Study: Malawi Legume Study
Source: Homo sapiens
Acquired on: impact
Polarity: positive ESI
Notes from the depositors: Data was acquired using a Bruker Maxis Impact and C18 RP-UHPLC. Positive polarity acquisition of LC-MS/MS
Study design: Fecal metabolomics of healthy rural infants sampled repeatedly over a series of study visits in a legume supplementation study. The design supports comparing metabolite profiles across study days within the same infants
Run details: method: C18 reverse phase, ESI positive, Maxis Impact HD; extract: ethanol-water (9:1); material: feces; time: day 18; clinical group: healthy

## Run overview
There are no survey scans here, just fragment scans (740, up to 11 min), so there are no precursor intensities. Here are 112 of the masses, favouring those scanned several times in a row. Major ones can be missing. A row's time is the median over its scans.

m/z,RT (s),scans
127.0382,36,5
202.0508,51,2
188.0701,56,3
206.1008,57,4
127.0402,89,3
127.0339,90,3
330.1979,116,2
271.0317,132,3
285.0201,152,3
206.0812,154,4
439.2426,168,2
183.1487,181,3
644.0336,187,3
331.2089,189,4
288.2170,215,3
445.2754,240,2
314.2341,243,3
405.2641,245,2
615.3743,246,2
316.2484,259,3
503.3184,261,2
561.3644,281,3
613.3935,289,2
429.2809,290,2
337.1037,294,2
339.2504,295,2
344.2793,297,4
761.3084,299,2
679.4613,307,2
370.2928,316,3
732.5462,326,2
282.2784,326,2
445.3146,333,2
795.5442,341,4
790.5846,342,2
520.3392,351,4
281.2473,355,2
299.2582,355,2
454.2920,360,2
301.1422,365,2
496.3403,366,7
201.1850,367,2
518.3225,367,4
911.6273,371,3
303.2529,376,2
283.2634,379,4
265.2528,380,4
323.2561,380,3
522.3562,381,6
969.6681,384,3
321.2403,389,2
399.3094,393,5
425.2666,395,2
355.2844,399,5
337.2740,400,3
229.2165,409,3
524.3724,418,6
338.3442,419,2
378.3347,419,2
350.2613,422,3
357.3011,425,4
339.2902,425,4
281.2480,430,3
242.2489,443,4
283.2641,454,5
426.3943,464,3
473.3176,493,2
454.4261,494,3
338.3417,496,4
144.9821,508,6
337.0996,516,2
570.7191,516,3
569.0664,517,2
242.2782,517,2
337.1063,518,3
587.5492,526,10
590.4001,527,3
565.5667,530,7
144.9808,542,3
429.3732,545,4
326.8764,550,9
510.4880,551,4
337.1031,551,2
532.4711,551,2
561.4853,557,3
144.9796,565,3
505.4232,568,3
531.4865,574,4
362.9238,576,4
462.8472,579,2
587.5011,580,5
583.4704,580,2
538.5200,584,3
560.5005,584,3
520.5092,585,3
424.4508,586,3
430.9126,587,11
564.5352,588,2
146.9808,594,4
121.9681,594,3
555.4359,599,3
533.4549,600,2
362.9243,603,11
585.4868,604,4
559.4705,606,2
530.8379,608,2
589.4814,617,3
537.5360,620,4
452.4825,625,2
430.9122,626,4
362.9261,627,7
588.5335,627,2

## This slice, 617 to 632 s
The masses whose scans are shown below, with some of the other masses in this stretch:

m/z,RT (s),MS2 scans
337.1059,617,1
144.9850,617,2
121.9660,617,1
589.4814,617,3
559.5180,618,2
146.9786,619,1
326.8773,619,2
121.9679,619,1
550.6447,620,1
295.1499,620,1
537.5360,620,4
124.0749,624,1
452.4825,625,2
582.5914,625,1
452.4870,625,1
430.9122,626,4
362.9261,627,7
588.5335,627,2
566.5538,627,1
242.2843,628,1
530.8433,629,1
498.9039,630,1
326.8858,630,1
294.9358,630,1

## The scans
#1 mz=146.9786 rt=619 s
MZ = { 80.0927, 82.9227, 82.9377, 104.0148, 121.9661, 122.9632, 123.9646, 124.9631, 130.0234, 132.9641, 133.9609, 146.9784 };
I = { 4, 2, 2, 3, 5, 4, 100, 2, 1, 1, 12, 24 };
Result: Likely inorganic or metal-containing ion. Estimated probability 0.80.

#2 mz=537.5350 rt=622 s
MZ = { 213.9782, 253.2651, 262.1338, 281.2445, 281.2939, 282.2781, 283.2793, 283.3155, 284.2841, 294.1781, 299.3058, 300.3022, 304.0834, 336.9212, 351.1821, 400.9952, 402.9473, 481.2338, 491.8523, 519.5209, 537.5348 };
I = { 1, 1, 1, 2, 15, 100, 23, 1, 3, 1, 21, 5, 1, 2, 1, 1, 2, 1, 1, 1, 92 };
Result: [M+H]+ of C34H68N2O2; a weak lead is N-[2-(hexadecanoylamino)ethyl]hexadecanamide, CCCCCCCCCCCCCCCC(=O)NCCNC(=O)CCCCCCCCCCCCCCC or something close to it. Estimated probability 0.68.
Assigned peaks:
  281.2939 C18H37N2+
  282.2781 C18H36NO+
  299.3058 C18H39N2O+
  537.5348 C34H69N2O2+ precursor

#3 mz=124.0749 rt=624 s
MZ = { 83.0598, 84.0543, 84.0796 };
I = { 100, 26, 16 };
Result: Best ion formula, uncertain: C7H10NO+. This scan alone may not settle the call.

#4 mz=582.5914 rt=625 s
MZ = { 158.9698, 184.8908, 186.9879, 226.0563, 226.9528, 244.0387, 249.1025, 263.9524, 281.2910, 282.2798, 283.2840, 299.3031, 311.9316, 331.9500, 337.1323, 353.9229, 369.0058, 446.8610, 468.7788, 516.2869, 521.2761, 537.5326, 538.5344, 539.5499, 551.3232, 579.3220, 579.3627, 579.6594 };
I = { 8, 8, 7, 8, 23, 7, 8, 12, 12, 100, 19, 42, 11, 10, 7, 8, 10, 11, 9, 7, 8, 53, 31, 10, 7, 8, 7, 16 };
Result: [M+NH4]+ of C36H72N2O2; a weak lead is N-[2-(hexadecanoylamino)ethyl]octadecanamide, CCCCCCCCCCCCCCCCCC(=O)NCCNC(=O)CCCCCCCCCCCCCCC or something close to it. This scan alone may not settle the call. Estimated probability 0.69.
Assigned peaks:
  282.2798 C18H36NO+
  537.5326 C34H69N2O2+
  538.5344 C33H68N3O2+
  539.5499 C34H71N2O2+

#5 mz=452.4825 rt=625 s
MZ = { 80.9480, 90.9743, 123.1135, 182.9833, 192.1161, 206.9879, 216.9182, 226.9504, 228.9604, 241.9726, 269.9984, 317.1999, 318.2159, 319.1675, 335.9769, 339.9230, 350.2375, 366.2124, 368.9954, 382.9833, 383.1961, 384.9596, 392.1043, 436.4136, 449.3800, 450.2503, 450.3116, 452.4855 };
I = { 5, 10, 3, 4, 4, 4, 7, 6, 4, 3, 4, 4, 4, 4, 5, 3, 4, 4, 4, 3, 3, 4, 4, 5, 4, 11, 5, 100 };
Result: Best ion formula, uncertain: C30H62NO+. This scan alone may not settle the call.

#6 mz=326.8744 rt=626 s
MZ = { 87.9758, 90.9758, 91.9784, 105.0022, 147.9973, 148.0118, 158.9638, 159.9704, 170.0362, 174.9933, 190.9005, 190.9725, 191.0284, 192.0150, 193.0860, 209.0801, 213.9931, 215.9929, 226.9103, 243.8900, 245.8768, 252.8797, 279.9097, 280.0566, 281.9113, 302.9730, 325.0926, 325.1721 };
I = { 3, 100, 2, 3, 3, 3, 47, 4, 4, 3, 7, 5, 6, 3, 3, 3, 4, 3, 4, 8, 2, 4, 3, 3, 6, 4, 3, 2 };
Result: Likely inorganic or metal-containing ion. Estimated probability 0.80.

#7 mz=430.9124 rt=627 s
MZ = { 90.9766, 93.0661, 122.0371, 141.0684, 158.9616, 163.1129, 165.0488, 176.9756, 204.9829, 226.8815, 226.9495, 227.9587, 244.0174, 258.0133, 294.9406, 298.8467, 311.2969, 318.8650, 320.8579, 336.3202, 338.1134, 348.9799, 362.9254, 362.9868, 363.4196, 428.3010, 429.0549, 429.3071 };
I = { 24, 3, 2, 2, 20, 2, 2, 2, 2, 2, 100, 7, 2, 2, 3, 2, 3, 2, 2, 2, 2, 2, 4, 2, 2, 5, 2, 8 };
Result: Likely salt cluster ion. Estimated probability 0.80.

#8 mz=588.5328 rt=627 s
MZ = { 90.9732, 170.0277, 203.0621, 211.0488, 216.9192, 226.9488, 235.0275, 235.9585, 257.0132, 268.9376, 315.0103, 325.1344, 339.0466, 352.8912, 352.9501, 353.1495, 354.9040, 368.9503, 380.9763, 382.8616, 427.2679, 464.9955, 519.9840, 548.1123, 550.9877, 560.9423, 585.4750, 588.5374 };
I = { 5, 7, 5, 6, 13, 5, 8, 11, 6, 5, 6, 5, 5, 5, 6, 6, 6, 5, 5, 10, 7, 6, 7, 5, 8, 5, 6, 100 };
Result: Best ion formula, uncertain: C38H70NO3+. This scan alone may not settle the call.

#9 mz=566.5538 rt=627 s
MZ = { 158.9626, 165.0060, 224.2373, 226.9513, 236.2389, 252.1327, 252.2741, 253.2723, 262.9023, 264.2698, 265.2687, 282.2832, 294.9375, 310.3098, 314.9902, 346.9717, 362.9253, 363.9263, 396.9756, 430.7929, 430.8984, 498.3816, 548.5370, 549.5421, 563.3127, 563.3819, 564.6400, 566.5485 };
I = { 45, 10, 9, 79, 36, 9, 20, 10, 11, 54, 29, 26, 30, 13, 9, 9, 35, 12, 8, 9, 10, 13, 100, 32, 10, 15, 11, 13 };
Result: Composition C36H72NO3+; not identified further. This scan alone may not settle the call. Much of the strong signal is not assigned to this ion.

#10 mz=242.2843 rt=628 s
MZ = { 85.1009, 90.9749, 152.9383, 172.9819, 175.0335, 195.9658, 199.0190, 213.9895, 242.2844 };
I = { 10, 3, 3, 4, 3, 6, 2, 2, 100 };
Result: Composition C16H36N+; not identified further.

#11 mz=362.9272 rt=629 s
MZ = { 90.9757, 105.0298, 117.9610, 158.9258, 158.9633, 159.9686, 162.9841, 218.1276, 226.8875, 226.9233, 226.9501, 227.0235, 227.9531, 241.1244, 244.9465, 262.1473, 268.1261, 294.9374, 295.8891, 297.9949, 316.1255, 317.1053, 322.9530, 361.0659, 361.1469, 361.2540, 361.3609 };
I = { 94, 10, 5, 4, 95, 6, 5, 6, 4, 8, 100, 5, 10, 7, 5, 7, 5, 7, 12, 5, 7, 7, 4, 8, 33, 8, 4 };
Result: Likely salt cluster ion. Estimated probability 0.80.

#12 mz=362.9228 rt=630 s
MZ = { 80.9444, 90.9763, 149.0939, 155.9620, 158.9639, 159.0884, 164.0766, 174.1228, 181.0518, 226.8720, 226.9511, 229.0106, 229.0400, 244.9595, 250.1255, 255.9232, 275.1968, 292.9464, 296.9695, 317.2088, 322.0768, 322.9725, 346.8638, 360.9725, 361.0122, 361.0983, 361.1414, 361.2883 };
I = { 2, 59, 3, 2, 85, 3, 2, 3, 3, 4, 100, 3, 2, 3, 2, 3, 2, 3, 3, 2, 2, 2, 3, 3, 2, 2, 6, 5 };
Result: Likely salt cluster ion. Estimated probability 0.80.

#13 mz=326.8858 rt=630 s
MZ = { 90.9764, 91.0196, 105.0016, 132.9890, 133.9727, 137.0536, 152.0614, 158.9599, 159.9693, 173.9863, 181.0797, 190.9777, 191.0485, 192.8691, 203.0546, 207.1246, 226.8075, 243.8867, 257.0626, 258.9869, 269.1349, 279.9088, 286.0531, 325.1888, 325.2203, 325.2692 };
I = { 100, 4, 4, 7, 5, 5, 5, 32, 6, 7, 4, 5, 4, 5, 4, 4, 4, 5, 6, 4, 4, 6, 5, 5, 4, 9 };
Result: Likely inorganic or metal-containing ion. This scan alone may not settle the call. Estimated probability 0.53.

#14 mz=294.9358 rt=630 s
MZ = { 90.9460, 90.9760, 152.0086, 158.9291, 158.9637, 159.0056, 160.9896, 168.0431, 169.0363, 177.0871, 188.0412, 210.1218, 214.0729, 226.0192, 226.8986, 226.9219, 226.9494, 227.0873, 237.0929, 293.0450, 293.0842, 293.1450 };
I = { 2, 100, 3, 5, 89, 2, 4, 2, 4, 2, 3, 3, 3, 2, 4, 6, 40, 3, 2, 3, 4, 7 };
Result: Likely salt cluster ion. Estimated probability 0.80.

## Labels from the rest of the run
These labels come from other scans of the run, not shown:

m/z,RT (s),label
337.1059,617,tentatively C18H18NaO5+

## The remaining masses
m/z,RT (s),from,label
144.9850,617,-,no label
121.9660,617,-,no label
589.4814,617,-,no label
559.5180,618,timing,"probably [M+Na]+ of the molecule that gives 537.5360 (tentatively N-[2-(hexadecanoylamino)ethyl]hexadecanamide or an isomer), usually a lab contaminant"
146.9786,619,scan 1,probably an inorganic or metal-containing ion
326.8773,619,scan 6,probably an inorganic or metal-containing ion
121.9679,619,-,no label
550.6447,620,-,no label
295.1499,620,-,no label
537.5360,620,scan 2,"tentatively N-[2-(hexadecanoylamino)ethyl]hexadecanamide or an isomer, C34H68N2O2 [M+H]+, usually a lab contaminant"
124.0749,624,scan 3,tentatively C7H10NO+
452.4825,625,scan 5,tentatively C30H62NO+
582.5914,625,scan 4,"tentatively N-[2-(hexadecanoylamino)ethyl]octadecanamide or an isomer, C36H72N2O2 [M+NH4]+, usually a lab contaminant"
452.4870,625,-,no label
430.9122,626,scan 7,probably a salt cluster ion
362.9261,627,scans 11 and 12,probably a salt cluster ion
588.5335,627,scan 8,tentatively C38H70NO3+
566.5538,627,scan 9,probably C36H72NO3+ (the spectrum may be mixed)
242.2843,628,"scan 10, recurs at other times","probably C16H36N+ (perhaps background, or a peak's tail)"
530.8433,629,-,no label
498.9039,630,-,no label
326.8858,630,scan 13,probably an inorganic or metal-containing ion
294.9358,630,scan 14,probably a salt cluster ion

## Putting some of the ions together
- At 620 s, 2 masses probably come from one molecule, tentatively N-[2-(hexadecanoylamino)ethyl]hexadecanamide or an isomer (C34H68N2O2), usually a lab contaminant: 537.5360 [M+H]+ and 559.5180 [M+Na]+.